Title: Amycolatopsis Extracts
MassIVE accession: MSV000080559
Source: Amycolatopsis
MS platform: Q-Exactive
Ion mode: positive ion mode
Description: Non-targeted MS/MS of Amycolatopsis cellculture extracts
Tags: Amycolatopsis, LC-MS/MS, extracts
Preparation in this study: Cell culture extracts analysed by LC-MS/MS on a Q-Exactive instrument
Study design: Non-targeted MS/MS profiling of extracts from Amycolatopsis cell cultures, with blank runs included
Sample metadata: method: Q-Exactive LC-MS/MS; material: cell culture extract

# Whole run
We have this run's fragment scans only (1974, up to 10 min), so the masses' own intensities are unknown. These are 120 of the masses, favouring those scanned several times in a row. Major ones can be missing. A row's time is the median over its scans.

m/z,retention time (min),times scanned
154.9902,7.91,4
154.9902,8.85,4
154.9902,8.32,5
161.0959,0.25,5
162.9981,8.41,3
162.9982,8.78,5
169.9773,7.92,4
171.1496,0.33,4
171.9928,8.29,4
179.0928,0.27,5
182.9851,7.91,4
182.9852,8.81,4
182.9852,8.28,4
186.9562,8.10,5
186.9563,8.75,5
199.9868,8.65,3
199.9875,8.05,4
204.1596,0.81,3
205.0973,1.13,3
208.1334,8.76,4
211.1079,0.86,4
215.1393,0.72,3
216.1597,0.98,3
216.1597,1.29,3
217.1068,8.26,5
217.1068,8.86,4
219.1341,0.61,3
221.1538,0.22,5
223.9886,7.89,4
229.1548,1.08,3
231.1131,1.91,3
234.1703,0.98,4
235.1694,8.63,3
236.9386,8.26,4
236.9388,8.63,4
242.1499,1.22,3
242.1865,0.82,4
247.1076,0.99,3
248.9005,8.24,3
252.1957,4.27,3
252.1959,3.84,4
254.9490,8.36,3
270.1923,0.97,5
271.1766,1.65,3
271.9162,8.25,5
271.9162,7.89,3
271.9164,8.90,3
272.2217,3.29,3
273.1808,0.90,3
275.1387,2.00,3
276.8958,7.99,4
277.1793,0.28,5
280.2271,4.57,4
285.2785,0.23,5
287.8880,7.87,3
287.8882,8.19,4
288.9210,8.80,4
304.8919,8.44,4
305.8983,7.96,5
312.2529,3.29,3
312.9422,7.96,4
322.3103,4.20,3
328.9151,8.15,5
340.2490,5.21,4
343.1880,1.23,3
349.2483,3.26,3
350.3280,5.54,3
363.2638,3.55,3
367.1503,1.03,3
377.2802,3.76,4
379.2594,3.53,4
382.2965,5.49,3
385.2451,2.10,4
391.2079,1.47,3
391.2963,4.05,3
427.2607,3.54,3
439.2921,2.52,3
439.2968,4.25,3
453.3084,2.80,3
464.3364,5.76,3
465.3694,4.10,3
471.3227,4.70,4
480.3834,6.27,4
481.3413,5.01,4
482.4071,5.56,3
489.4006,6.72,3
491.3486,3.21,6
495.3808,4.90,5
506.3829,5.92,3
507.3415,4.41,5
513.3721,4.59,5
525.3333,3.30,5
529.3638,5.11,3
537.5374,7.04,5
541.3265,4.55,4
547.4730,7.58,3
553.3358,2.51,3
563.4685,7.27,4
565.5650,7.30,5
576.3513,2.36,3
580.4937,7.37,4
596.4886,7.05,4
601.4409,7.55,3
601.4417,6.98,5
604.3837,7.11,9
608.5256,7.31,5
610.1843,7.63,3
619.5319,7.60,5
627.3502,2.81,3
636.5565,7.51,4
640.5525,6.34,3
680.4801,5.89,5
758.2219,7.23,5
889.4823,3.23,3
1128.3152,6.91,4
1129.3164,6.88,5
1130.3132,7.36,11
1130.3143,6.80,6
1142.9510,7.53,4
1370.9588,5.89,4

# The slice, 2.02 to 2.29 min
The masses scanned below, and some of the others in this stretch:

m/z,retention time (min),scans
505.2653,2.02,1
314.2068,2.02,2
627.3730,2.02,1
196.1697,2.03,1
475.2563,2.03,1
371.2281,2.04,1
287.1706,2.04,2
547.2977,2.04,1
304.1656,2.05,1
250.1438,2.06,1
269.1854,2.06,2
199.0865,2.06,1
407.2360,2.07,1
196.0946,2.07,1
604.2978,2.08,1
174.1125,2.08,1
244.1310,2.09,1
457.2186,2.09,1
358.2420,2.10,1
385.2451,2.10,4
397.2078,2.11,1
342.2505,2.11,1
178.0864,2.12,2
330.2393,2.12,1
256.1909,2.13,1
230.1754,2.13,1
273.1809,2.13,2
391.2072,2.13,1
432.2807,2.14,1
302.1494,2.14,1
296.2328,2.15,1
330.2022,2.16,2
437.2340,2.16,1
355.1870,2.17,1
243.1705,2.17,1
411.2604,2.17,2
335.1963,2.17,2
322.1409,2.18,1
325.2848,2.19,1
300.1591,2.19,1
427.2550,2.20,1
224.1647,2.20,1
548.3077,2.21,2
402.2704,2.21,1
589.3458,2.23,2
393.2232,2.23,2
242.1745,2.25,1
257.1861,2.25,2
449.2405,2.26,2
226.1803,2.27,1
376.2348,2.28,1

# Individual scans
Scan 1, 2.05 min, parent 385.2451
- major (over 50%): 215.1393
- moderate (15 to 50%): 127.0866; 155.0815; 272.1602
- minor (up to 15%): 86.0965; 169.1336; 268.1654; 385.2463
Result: C18H33N4O5+; most likely C18H32N4O5 as [M+H]+. No structure assigned. Estimated probability 1.00. Likely class: Polypeptides.
Fragment ions:
  m/z 385.2463 precursor
  m/z 272.1602 C12H22N3O4+ loss of C6H11NO
  m/z 215.1393 C10H19N2O3+ loss of C8H14N2O2
  m/z 169.1336 C9H17N2O+
  m/z 155.0815 C7H11N2O2+
  m/z 127.0866 C6H11N2O+
  m/z 86.0965 C5H12N+
Ranked candidates for C18H32N4O5 [M+H]+:
  CCC(C)C(N)C(=O)NCC(=O)N1CCCC1C(=O)NC(C(=O)O)C(C)C (in silico) 0.11
  CC(C)CC(N)C(=O)NCC(=O)N1CCCC1C(=O)NC(C(=O)O)C(C)C (in silico) 0.11
  none of these 0.78

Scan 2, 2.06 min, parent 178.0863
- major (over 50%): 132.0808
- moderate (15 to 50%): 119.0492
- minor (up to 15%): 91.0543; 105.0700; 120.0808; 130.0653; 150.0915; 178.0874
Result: Ion formula C10H12NO2+; adduct and structure open. Estimated probability 1.00.
Fragment ions:
  m/z 178.0874 precursor
  m/z 150.0915 C9H12NO+ loss of CO
  m/z 132.0808 C9H10N+ loss of CH2O2
  m/z 130.0653 C9H8N+ loss of CH4O2
  m/z 120.0808 C8H10N+ loss of C2H2O2
  m/z 119.0492 C8H7O+ loss of C2H5NO
  m/z 105.0700 C8H9+ loss of C2H3NO2
  m/z 91.0543 C7H7+ loss of C3H5NO2

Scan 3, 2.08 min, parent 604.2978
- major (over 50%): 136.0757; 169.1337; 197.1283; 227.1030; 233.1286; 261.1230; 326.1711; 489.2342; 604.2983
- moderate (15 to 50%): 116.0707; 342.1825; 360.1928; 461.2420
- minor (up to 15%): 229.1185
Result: Likely beta-casochemotide-1, CC(C)C(NC(=O)C1CCCN1C(=O)C(N)Cc1ccc(O)cc1)C(=O)NC(CCC(=O)O)C(=O)N1CCCC1C(=O)O or a close isomer (C29H41N5O9, [M+H]+). Estimated probability 0.79. Likely class: Polypeptides.
Fragment ions:
  m/z 604.2983 precursor
  m/z 489.2342 C24H33N4O7+ loss of C5H9NO2
  m/z 360.1928 C19H26N3O4+
  m/z 342.1825 C19H24N3O3+
  m/z 326.1711 C15H24N3O5+
  m/z 261.1230 C14H17N2O3+
  m/z 233.1286 C13H17N2O2+
  m/z 229.1185 C10H17N2O4+
  m/z 227.1030 C10H15N2O4+
  m/z 197.1283 C10H17N2O2+
  m/z 169.1337 C9H17N2O+
  m/z 136.0757 C8H10NO+
  m/z 116.0707 C5H10NO2+

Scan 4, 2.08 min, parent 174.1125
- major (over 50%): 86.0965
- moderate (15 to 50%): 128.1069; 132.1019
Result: Tentatively N-acetyl-l-leucine, CC(=O)NC(CC(C)C)C(=O)O or a related isomer (C8H15NO3, [M+H]+). Estimated probability 0.63. Likely class: Carboxylic acids and derivatives.
Fragment ions:
  m/z 132.1019 C6H14NO2+ loss of C2H2O
  m/z 128.1069 C7H14NO+ loss of CH2O2
  m/z 86.0965 C5H12N+ loss of C3H4O3

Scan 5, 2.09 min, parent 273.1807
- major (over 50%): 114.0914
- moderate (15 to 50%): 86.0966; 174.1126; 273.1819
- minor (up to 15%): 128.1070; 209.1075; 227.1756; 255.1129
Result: C13H25N2O4+; most likely C13H24N2O4 as [M+H]+. No structure assigned. Estimated probability 0.96. Likely class: Carboxylic acids and derivatives.
Fragment ions:
  m/z 273.1819 precursor
  m/z 227.1756 C12H23N2O2+ loss of CH2O2
  m/z 174.1126 C8H16NO3+ loss of C5H9NO
  m/z 128.1070 C7H14NO+ loss of C6H11NO3
  m/z 114.0914 C6H12NO+ loss of C7H13NO3
  m/z 86.0966 C5H12N+ loss of C8H13NO4

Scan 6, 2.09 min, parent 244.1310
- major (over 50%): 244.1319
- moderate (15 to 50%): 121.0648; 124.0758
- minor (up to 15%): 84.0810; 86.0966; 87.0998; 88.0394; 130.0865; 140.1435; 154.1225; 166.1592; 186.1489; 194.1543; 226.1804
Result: Tentative composition C13H19NNaO2+. Estimated probability 0.64.
Fragment ions:
  m/z 244.1319 precursor
  m/z 154.1225 C9H16NO+ loss of C4H3NaO
  m/z 140.1435 C9H18N+ loss of C4HNaO2
  m/z 130.0865 C6H12NO2+ loss of C7H7Na
  m/z 124.0758 C7H10NO+ loss of C6H9NaO
  m/z 121.0648 C8H9O+ loss of C5H10NNaO
  m/z 88.0394 C3H6NO2+ loss of C10H13Na
  m/z 86.0966 C5H12N+ loss of C8H7NaO2
  m/z 84.0810 C5H10N+ loss of C8H9NaO2

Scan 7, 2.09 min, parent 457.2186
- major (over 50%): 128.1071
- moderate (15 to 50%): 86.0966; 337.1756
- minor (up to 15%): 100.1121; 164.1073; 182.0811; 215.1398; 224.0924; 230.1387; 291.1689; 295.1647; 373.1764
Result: Tentative composition C21H33N2O9+. Estimated probability 0.61.
Fragment ions:
  m/z 373.1764 C20H25N2O5+
  m/z 337.1756 C17H25N2O5+ loss of C4H8O4
  m/z 295.1647 C15H23N2O4+ loss of C6H10O5
  m/z 291.1689 C16H23N2O3+ loss of C5H10O6
  m/z 230.1387 C11H20NO4+
  m/z 224.0924 C11H14NO4+
  m/z 215.1398 C10H19N2O3+
  m/z 182.0811 C9H12NO3+
  m/z 128.1071 C7H14NO+
  m/z 100.1121 C6H14N+
  m/z 86.0966 C5H12N+

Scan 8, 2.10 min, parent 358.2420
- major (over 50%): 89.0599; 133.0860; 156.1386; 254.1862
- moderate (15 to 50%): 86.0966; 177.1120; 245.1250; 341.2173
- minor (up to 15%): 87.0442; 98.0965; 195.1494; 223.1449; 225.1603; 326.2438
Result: Tentative composition C15H36NO8+. This scan alone may not settle the call. Estimated probability 0.82.
Fragment ions:
  m/z 341.2173 C15H33O8+ loss of NH3
  m/z 177.1120 C8H17O4+
  m/z 156.1386 C9H18NO+
  m/z 133.0860 C6H13O3+
  m/z 89.0599 C4H9O2+
  m/z 87.0442 C4H7O2+

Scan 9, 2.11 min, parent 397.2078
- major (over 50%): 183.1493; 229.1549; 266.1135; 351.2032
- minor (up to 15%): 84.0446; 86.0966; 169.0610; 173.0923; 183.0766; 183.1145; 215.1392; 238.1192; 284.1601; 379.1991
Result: C18H29N4O6+; most likely C18H28N4O6 as [M+H]+. No structure assigned. Estimated probability 0.96. Likely class: Polypeptides.
Fragment ions:
  m/z 379.1991 C18H27N4O5+ loss of H2O
  m/z 351.2032 C17H27N4O4+ loss of CH2O2
  m/z 284.1601 C13H22N3O4+ loss of C5H7NO2
  m/z 266.1135 C12H16N3O4+ loss of C6H13NO2
  m/z 238.1192 C11H16N3O3+ loss of C7H13NO3
  m/z 229.1549 C11H21N2O3+ loss of C7H8N2O3
  m/z 215.1392 C10H19N2O3+ loss of C8H10N2O3
  m/z 183.1493 C10H19N2O+
  m/z 183.0766 C8H11N2O3+
  m/z 173.0923 C7H13N2O3+
  m/z 169.0610 C7H9N2O3+
  m/z 86.0966 C5H12N+
  m/z 84.0446 C4H6NO+
Ranked candidates for C18H28N4O6 [M+H]+:
  CCC(C)C(NC(=O)C1CCCN1C(=O)CNC(=O)C1CCC(=O)N1)C(=O)O (in silico) 0.18
  CC(C)CC(NC(=O)C1CCCN1C(=O)CNC(=O)C1CCC(=O)N1)C(=O)O (in silico) 0.05
  none of these 0.77

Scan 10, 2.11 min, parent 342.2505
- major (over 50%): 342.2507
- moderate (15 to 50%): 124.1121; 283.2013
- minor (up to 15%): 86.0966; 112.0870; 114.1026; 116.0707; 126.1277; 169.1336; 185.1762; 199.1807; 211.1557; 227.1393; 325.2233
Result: C16H32N5O3+; most likely C16H31N5O3 as [M+H]+. No structure assigned. Estimated probability 0.79.
Fragment ions:
  m/z 342.2507 precursor
  m/z 325.2233 C16H29N4O3+ loss of NH3
  m/z 283.2013 C15H27N2O3+ loss of CH5N3
  m/z 227.1393 C11H19N2O3+ loss of C5H13N3
  m/z 211.1557 C10H19N4O+ loss of C6H13NO2
  m/z 199.1807 C11H23N2O+ loss of C5H9N3O2
  m/z 185.1762 C9H21N4+ loss of C7H11NO3
  m/z 169.1336 C9H17N2O+ loss of C7H15N3O2
  m/z 126.1277 C8H16N+
  m/z 124.1121 C8H14N+
  m/z 116.0707 C5H10NO2+
  m/z 114.1026 C5H12N3+
  m/z 112.0870 C5H10N3+
  m/z 86.0966 C5H12N+

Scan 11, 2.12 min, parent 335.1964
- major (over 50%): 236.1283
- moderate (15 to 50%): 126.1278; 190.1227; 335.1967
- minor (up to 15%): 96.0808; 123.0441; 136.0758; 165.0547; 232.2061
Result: C18H27N2O4+; most likely C18H26N2O4 as [M+H]+. No structure assigned. Estimated probability 0.94. Likely class: Carboxylic acids and derivatives.
Fragment ions:
  m/z 335.1967 precursor
  m/z 236.1283 C13H18NO3+ loss of C5H9NO
  m/z 232.2061 C16H26N+ loss of C2HNO4
  m/z 190.1227 C12H16NO+ loss of C6H11NO3
  m/z 165.0547 C9H9O3+ loss of C9H18N2O
  m/z 136.0758 C8H10NO+ loss of C10H17NO3
  m/z 126.1278 C8H16N+

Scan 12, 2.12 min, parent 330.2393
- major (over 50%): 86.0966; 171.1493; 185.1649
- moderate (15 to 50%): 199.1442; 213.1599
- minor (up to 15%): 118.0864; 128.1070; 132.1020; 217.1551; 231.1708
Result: C16H32N3O4+; most likely C16H31N3O4 as [M+H]+. No structure assigned. Estimated probability 0.97.
Fragment ions:
  m/z 231.1708 C11H23N2O3+ loss of C5H9NO
  m/z 217.1551 C10H21N2O3+ loss of C6H11NO
  m/z 213.1599 C11H21N2O2+ loss of C5H11NO2
  m/z 199.1442 C10H19N2O2+ loss of C6H13NO2
  m/z 185.1649 C10H21N2O+ loss of C6H11NO3
  m/z 171.1493 C9H19N2O+ loss of C7H13NO3
  m/z 132.1020 C6H14NO2+ loss of C10H18N2O2
  m/z 128.1070 C7H14NO+
  m/z 86.0966 C5H12N+
Ranked candidates for C16H31N3O4 [M+H]+:
  Leu-Val-Val, CC(C)CC(N)C(=O)NC(C(=O)NC(C(=O)O)C(C)C)C(C)C 0.08
  Ile-Val-Val, CCC(C)C(N)C(=O)NC(C(=O)NC(C(=O)O)C(C)C)C(C)C 0.04
  none of these 0.88

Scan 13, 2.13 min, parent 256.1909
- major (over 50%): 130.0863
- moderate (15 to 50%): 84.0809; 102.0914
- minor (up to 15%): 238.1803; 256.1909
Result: C14H26NO3+; most likely C14H25NO3 as [M+H]+. No structure assigned. Estimated probability 0.92. Likely class: Carboxylic acids and derivatives.
Fragment ions:
  m/z 256.1909 precursor
  m/z 238.1803 C14H24NO2+ loss of H2O
  m/z 130.0863 C6H12NO2+ loss of C8H14O
  m/z 102.0914 C5H12NO+ loss of C9H14O2
  m/z 84.0809 C5H10N+ loss of C9H16O3

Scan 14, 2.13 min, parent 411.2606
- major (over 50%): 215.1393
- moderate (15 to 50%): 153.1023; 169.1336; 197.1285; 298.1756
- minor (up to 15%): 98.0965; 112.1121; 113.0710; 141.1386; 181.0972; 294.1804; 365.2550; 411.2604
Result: C20H35N4O5+; most likely C20H34N4O5 as [M+H]+. No structure assigned. Estimated probability 0.96. Likely class: Polypeptides.
Fragment ions:
  m/z 411.2604 precursor
  m/z 365.2550 C19H33N4O3+ loss of CH2O2
  m/z 298.1756 C14H24N3O4+ loss of C6H11NO
  m/z 215.1393 C10H19N2O3+ loss of C10H16N2O2
  m/z 197.1285 C10H17N2O2+
  m/z 181.0972 C9H13N2O2+
  m/z 169.1336 C9H17N2O+
  m/z 153.1023 C8H13N2O+
  m/z 141.1386 C8H17N2+
  m/z 112.1121 C7H14N+
  m/z 98.0965 C6H12N+

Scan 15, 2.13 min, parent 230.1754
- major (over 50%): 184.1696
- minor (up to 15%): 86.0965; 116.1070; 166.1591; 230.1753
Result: C12H24NO3+; most likely C12H23NO3 as [M+H]+. No structure assigned. Estimated probability 0.95. Likely class: Carboxylic acids and derivatives.
Fragment ions:
  m/z 230.1753 precursor
  m/z 184.1696 C11H22NO+ loss of CH2O2
  m/z 116.1070 C6H14NO+ loss of C6H10O2

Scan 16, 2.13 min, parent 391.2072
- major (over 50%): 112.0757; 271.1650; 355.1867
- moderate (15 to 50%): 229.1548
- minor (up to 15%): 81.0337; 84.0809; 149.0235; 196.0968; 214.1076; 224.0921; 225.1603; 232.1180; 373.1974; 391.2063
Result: C17H31N2O8+; most likely C17H30N2O8 as [M+H]+. No structure assigned. Estimated probability 0.91. Likely class: Carboxylic acids and derivatives.
Fragment ions:
  m/z 391.2063 precursor
  m/z 373.1974 C17H29N2O7+ loss of H2O
  m/z 355.1867 C17H27N2O6+ loss of 2 H2O
  m/z 271.1650 C13H23N2O4+ loss of C4H8O4
  m/z 232.1180 C10H18NO5+ loss of C7H13NO3
  m/z 229.1548 C11H21N2O3+ loss of C6H10O5
  m/z 225.1603 C12H21N2O2+ loss of C5H10O6
  m/z 214.1076 C10H16NO4+ loss of C7H15NO4
  m/z 196.0968 C10H14NO3+ loss of C7H17NO5
  m/z 149.0235 C8H5O3+
  m/z 112.0757 C6H10NO+
  m/z 84.0809 C5H10N+
  m/z 81.0337 C5H5O+

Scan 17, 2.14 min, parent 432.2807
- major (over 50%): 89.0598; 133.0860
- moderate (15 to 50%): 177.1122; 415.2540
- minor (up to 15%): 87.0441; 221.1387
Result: Likely Nonaethylene glycol, OCCOCCOCCOCCOCCOCCOCCOCCOCCO (C18H38O10, [M+NH4]+). Estimated probability 0.88. Likely class: Organooxygen compounds.
Fragment ions:
  m/z 415.2540 C18H39O10+ loss of NH3
  m/z 177.1122 C8H17O4+ from *CCOCCOCCOCCO
  m/z 133.0860 C6H13O3+ from *CCOCCOCCO
  m/z 89.0598 C4H9O2+ from *CCOCCO
  m/z 87.0441 C4H7O2+
Ranked candidates for C18H38O10 [M+NH4]+:
  Nonaethylene glycol, OCCOCCOCCOCCOCCOCCOCCOCCOCCO 0.88
  none of these 0.12

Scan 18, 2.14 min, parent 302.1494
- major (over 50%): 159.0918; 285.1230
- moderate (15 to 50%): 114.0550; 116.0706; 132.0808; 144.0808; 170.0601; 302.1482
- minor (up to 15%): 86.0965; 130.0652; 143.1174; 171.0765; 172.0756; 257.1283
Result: Tentative: trp-pro (C16H19N3O3, [M+H]+), NC(Cc1c[nH]c2ccccc12)C(=O)N1CCCC1C(=O)O, or a close isomer. Class: Carboxylic acids and derivatives.
Fragment ions:
  m/z 302.1482 precursor
  m/z 285.1230 C16H17N2O3+ loss of NH3
  m/z 257.1283 C15H17N2O2+ loss of CH3NO
  m/z 170.0601 C11H8NO+ loss of C5H12N2O2
  m/z 159.0918 C10H11N2+ loss of C6H9NO3
  m/z 144.0808 C10H10N+ loss of C6H10N2O3
  m/z 132.0808 C9H10N+ loss of C7H10N2O3

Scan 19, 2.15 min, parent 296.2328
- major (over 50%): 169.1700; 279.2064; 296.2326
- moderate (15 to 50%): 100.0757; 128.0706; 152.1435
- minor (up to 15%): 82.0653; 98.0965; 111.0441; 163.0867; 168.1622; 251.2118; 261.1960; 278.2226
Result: Ion formula C16H30N3O2+; adduct and structure open. Estimated probability 0.96.
Fragment ions:
  m/z 296.2326 precursor
  m/z 279.2064 C16H27N2O2+ loss of NH3
  m/z 278.2226 C16H28N3O+ loss of H2O
  m/z 261.1960 C16H25N2O+ loss of H2O + NH3
  m/z 251.2118 C15H27N2O+ loss of CH3NO
  m/z 169.1700 C10H21N2+ loss of C6H9NO2
  m/z 152.1435 C10H18N+ loss of C6H12N2O2
  m/z 128.0706 C6H10NO2+ loss of C10H20N2
  m/z 111.0441 C6H7O2+ loss of C10H23N3
  m/z 100.0757 C5H10NO+ loss of C11H20N2O
  m/z 98.0965 C6H12N+ loss of C10H18N2O2

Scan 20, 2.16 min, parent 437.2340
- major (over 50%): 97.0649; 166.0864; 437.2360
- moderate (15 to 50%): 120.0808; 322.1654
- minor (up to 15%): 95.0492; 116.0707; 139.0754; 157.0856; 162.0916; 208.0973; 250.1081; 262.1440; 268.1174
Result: Small ions: 120.0808 C8H10N+, 116.0707 C5H10NO2+. Often a marker: 120.0808 (phenylalanine immonium); isomers are possible. No confident formula. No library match.

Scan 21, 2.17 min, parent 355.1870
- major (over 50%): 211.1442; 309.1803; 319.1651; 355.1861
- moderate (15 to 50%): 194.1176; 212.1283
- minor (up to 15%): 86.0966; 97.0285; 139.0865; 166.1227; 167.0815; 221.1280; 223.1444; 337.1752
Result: Ion formula C17H27N2O6+; adduct and structure open. Estimated probability 0.97.
Fragment ions:
  m/z 355.1861 precursor
  m/z 337.1752 C17H25N2O5+ loss of H2O
  m/z 319.1651 C17H23N2O4+ loss of 2 H2O
  m/z 309.1803 C16H25N2O4+ loss of CH2O2
  m/z 223.1444 C12H19N2O2+ loss of C5H8O4
  m/z 221.1280 C12H17N2O2+ loss of C5H10O4
  m/z 212.1283 C11H18NO3+ loss of C6H9NO3
  m/z 211.1442 C11H19N2O2+ loss of C6H8O4
  m/z 194.1176 C11H16NO2+ loss of C6H11NO4
  m/z 167.0815 C8H11N2O2+ loss of C9H16O4
  m/z 166.1227 C10H16NO+ loss of C7H11NO5
  m/z 139.0865 C7H11N2O+
  m/z 97.0285 C5H5O2+
  m/z 86.0966 C5H12N+

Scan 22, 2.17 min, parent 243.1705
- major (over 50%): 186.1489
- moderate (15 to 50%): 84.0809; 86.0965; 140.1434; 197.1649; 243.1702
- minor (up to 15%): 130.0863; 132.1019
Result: C12H23N2O3+; most likely C12H22N2O3 as [M+H]+. No structure assigned. Estimated probability 0.92. Likely class: Carboxylic acids and derivatives.
Fragment ions:
  m/z 243.1702 precursor
  m/z 197.1649 C11H21N2O+ loss of CH2O2
  m/z 186.1489 C10H20NO2+ loss of C2H3NO
  m/z 140.1434 C9H18N+ loss of C3H5NO3
  m/z 130.0863 C6H12NO2+ loss of C6H11NO
  m/z 86.0965 C5H12N+ loss of C7H11NO3
  m/z 84.0809 C5H10N+ loss of C7H13NO3

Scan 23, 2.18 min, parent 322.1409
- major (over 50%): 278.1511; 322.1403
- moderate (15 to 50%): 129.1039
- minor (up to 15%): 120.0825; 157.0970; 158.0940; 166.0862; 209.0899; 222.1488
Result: Tentative composition C18H21NNaO3+. Estimated probability 0.65.
Fragment ions:
  m/z 322.1403 precursor
  m/z 278.1511 C17H21NNaO+ loss of CO2
  m/z 166.0862 C9H12NO2+ loss of C9H9NaO
  m/z 158.0940 C9H13NNa+ loss of C9H8O3

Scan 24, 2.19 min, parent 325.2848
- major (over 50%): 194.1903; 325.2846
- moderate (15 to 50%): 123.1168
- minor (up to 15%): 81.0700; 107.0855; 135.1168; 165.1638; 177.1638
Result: C19H37N2O2+; most likely C19H36N2O2 as [M+H]+. No structure assigned. Estimated probability 0.95. Likely class: Carboxylic acids and derivatives.
Fragment ions:
  m/z 325.2846 precursor
  m/z 194.1903 C13H24N+ loss of C6H13NO2
  m/z 177.1638 C13H21+ loss of C6H16N2O2
  m/z 165.1638 C12H21+ loss of C7H16N2O2
  m/z 135.1168 C10H15+ loss of C9H22N2O2
  m/z 123.1168 C9H15+
  m/z 81.0700 C6H9+

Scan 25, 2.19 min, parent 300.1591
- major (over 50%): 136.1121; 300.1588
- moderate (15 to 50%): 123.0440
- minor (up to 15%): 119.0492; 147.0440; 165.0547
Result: Tentative composition C18H22NO3+. Estimated probability 0.87.
Fragment ions:
  m/z 300.1588 precursor
  m/z 165.0547 C9H9O3+ loss of C9H13N
  m/z 147.0440 C9H7O2+ loss of C9H15NO
  m/z 136.1121 C9H14N+ loss of C9H8O3
  m/z 123.0440 C7H7O2+ loss of C11H15NO
  m/z 119.0492 C8H7O+ loss of C10H15NO2

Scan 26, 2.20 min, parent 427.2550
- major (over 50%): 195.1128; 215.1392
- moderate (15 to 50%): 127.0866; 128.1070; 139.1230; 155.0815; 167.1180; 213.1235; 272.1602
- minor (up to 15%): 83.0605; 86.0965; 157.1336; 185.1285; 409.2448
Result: C20H35N4O6+; most likely C20H34N4O6 as [M+H]+. No structure assigned. Estimated probability 0.82.
Fragment ions:
  m/z 409.2448 C20H33N4O5+ loss of H2O
  m/z 272.1602 C12H22N3O4+ loss of C8H13NO2
  m/z 215.1392 C10H19N2O3+
  m/z 213.1235 C10H17N2O3+
  m/z 195.1128 C10H15N2O2+
  m/z 185.1285 C9H17N2O2+
  m/z 167.1180 C9H15N2O+
  m/z 157.1336 C8H17N2O+
  m/z 155.0815 C7H11N2O2+
  m/z 139.1230 C8H15N2+
  m/z 128.1070 C7H14NO+
  m/z 127.0866 C6H11N2O+
  m/z 86.0965 C5H12N+
  m/z 83.0605 C4H7N2+

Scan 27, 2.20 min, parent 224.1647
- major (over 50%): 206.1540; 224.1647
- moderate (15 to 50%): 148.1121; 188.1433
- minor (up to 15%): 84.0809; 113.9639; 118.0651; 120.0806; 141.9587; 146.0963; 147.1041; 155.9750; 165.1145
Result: C13H22NO2+; most likely C13H21NO2 as [M+H]+. No structure assigned. Estimated probability 0.98. Likely class: Benzene and substituted derivatives.
Fragment ions:
  m/z 224.1647 precursor
  m/z 206.1540 C13H20NO+ loss of H2O
  m/z 188.1433 C13H18N+ loss of 2 H2O
  m/z 148.1121 C10H14N+ loss of C3H8O2
  m/z 146.0963 C10H12N+
  m/z 120.0806 C8H10N+ loss of C5H12O2
  m/z 118.0651 C8H8N+
  m/z 84.0809 C5H10N+ loss of C8H12O2
Ranked candidates for C13H21NO2 [M+H]+:
  1-[N-(2-hydroxypropyl)-4-methylanilino]propan-2-ol, Cc1ccc(N(CC(C)O)CC(C)O)cc1 0.34
  1-[N-(2-hydroxypropyl)-3-methylanilino]propan-2-ol, Cc1cccc(N(CC(C)O)CC(C)O)c1 0.15
  1-[N-(2-hydroxypropyl)-2-methylanilino]propan-2-ol, Cc1ccccc1N(CC(C)O)CC(C)O 0.06
  none of these 0.45

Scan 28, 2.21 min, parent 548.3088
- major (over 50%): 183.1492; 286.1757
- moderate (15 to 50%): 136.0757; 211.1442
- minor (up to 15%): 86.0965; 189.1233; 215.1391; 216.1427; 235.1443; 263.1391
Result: Ion formula C27H42N5O7+; adduct and structure open. Estimated probability 1.00. Likely class: Polypeptides.
Fragment ions:
  m/z 286.1757 C13H24N3O4+
  m/z 235.1443 C13H19N2O2+
  m/z 215.1391 C10H19N2O3+
  m/z 211.1442 C11H19N2O2+
  m/z 189.1233 C8H17N2O3+
  m/z 183.1492 C10H19N2O+
  m/z 136.0757 C8H10NO+
  m/z 86.0965 C5H12N+

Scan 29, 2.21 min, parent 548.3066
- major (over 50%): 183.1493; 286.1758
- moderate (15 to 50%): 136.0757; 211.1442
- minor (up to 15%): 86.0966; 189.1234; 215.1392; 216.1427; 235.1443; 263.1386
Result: Ion formula C27H42N5O7+; adduct and structure open. Estimated probability 1.00. Likely class: Polypeptides.
Fragment ions:
  m/z 286.1758 C13H24N3O4+
  m/z 263.1386 C14H19N2O3+
  m/z 235.1443 C13H19N2O2+
  m/z 215.1392 C10H19N2O3+
  m/z 211.1442 C11H19N2O2+
  m/z 189.1234 C8H17N2O3+
  m/z 183.1493 C10H19N2O+
  m/z 136.0757 C8H10NO+
  m/z 86.0966 C5H12N+

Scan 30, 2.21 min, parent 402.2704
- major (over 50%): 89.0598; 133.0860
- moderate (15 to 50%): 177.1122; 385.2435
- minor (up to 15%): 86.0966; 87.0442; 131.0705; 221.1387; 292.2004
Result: C17H40NO9+; most likely C17H36O9 as [M+NH4]+. No structure assigned. Estimated probability 0.96. Likely class: Organooxygen compounds.
Fragment ions:
  m/z 385.2435 C17H37O9+ loss of NH3
  m/z 177.1122 C8H17O4+
  m/z 133.0860 C6H13O3+
  m/z 89.0598 C4H9O2+
  m/z 87.0442 C4H7O2+
Ranked candidates for C17H36O9 [M+NH4]+:
  COCCOCCOCCOCCOCCOCCOCCOCCO 0.23
  OCCOCCOCCOCCCOCCOCCOCCOCCO (in silico) 0.06
  OCCOCCOCCCOCCOCCOCCOCCOCCO (in silico) 0.03
  none of these 0.68

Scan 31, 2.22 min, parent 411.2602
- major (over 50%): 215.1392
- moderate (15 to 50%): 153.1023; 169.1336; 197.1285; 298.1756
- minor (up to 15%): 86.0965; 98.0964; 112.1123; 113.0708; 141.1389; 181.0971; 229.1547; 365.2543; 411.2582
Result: C20H35N4O5+; most likely C20H34N4O5 as [M+H]+. No structure assigned. Estimated probability 0.95.
Fragment ions:
  m/z 411.2582 precursor
  m/z 365.2543 C19H33N4O3+ loss of CH2O2
  m/z 298.1756 C14H24N3O4+ loss of C6H11NO
  m/z 229.1547 C11H21N2O3+ loss of C9H14N2O2
  m/z 215.1392 C10H19N2O3+ loss of C10H16N2O2
  m/z 197.1285 C10H17N2O2+
  m/z 181.0971 C9H13N2O2+
  m/z 169.1336 C9H17N2O+
  m/z 153.1023 C8H13N2O+
  m/z 141.1389 C8H17N2+
  m/z 98.0964 C6H12N+
  m/z 86.0965 C5H12N+

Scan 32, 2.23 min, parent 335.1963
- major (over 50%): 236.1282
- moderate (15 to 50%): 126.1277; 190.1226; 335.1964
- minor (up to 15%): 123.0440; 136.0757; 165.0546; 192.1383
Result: C18H27N2O4+; most likely C18H26N2O4 as [M+H]+. No structure assigned. Estimated probability 0.94. Likely class: Carboxylic acids and derivatives.
Fragment ions:
  m/z 335.1964 precursor
  m/z 236.1282 C13H18NO3+ loss of C5H9NO
  m/z 192.1383 C12H18NO+ loss of C6H9NO3
  m/z 190.1226 C12H16NO+ loss of C6H11NO3
  m/z 165.0546 C9H9O3+ loss of C9H18N2O
  m/z 136.0757 C8H10NO+ loss of C10H17NO3
  m/z 126.1277 C8H16N+

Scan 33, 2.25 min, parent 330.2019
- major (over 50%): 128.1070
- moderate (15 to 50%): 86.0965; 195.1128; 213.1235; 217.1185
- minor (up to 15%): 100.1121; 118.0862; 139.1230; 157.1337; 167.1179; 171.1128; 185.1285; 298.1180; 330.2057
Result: C15H28N3O5+; most likely C15H27N3O5 as [M+H]+. No structure assigned. Estimated probability 0.84. Likely class: Carboxylic acids and derivatives.
Fragment ions:
  m/z 330.2057 precursor
  m/z 217.1185 C9H17N2O4+ loss of C6H11NO
  m/z 213.1235 C10H17N2O3+ loss of C5H11NO2
  m/z 195.1128 C10H15N2O2+ loss of C5H13NO3
  m/z 185.1285 C9H17N2O2+ loss of C6H11NO3
  m/z 171.1128 C8H15N2O2+ loss of C7H13NO3
  m/z 167.1179 C9H15N2O+ loss of C6H13NO4
  m/z 157.1337 C8H17N2O+ loss of C7H11NO4
  m/z 139.1230 C8H15N2+ loss of C7H13NO5
  m/z 128.1070 C7H14NO+
  m/z 118.0862 C5H12NO2+
  m/z 100.1121 C6H14N+
  m/z 86.0965 C5H12N+

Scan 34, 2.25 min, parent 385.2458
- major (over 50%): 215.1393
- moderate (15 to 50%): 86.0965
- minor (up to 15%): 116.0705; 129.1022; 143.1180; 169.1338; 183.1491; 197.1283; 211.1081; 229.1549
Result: C18H33N4O5+; most likely C18H32N4O5 as [M+H]+. No structure assigned. Estimated probability 0.99. Likely class: Polypeptides.
Fragment ions:
  m/z 215.1393 C10H19N2O3+ loss of C8H14N2O2
  m/z 211.1081 C10H15N2O3+ loss of C8H18N2O2
  m/z 169.1338 C9H17N2O+
  m/z 143.1180 C7H15N2O+
  m/z 129.1022 C6H13N2O+
  m/z 116.0705 C5H10NO2+
  m/z 86.0965 C5H12N+
Ranked candidates for C18H32N4O5 [M+H]+:
  CC(C)CC(NC(=O)CN)C(=O)N1CCCC1C(=O)NC(C(=O)O)C(C)C (in silico) 0.09
  CCC(C)C(NC(=O)CN)C(=O)N1CCCC1C(=O)NC(C(=O)O)C(C)C (in silico) 0.08
  none of these 0.83

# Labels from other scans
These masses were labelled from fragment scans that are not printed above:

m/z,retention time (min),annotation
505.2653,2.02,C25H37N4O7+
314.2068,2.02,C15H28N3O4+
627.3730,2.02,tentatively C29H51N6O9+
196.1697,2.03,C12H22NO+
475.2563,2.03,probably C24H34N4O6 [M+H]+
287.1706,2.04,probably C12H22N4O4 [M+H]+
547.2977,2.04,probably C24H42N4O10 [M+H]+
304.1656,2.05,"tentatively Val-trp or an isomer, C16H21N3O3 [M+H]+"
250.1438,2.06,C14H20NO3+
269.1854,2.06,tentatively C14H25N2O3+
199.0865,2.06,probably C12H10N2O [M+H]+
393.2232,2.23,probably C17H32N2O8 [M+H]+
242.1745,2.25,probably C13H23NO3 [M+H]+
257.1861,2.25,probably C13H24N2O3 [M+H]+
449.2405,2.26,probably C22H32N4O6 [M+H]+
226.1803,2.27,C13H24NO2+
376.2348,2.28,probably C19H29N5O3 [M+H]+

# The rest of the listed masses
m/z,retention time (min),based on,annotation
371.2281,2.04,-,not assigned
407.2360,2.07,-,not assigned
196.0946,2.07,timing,probably [M+Na]+ of the molecule that gives 174.1125 (tentatively N-acetyl-l-leucine or an isomer)
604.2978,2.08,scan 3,"likely beta-casochemotide-1 or an isomer, C29H41N5O9 [M+H]+"
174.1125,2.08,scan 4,"tentatively N-acetyl-l-leucine or an isomer, C8H15NO3 [M+H]+"
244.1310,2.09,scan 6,tentatively C13H19NNaO2+
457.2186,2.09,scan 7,tentatively C21H33N2O9+
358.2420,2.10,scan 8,tentatively C15H36NO8+
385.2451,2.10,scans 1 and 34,probably C18H32N4O5 [M+H]+
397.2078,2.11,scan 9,probably C18H28N4O6 [M+H]+
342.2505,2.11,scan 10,probably C16H31N5O3 [M+H]+
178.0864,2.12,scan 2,C10H12NO2+
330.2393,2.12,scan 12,probably C16H31N3O4 [M+H]+
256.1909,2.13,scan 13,probably C14H25NO3 [M+H]+
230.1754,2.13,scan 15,probably C12H23NO3 [M+H]+
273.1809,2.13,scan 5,probably C13H24N2O4 [M+H]+
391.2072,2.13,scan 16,probably C17H30N2O8 [M+H]+
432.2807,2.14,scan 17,"likely Nonaethylene glycol, C18H38O10 [M+NH4]+, usually a lab contaminant"
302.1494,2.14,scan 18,"tentatively trp-pro or an isomer, C16H19N3O3 [M+H]+"
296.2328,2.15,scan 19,C16H30N3O2+
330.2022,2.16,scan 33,probably C15H27N3O5 [M+H]+
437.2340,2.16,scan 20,not assigned
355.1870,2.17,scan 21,C17H27N2O6+
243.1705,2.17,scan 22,probably C12H22N2O3 [M+H]+
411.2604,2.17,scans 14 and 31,probably C20H34N4O5 [M+H]+
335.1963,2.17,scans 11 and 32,probably C18H26N2O4 [M+H]+
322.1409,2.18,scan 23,tentatively C18H21NNaO3+
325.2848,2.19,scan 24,probably C19H36N2O2 [M+H]+
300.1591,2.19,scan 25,tentatively C18H22NO3+
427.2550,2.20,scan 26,probably C20H34N4O6 [M+H]+
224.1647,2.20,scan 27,probably C13H21NO2 [M+H]+
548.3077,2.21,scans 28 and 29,C27H42N5O7+
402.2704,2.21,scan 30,probably C17H36O9 [M+NH4]+
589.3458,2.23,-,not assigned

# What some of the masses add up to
- At 2.08 min, 2 masses probably come from one molecule, tentatively N-acetyl-l-leucine or an isomer (C8H15NO3): 174.1125 [M+H]+ and 196.0946 [M+Na]+.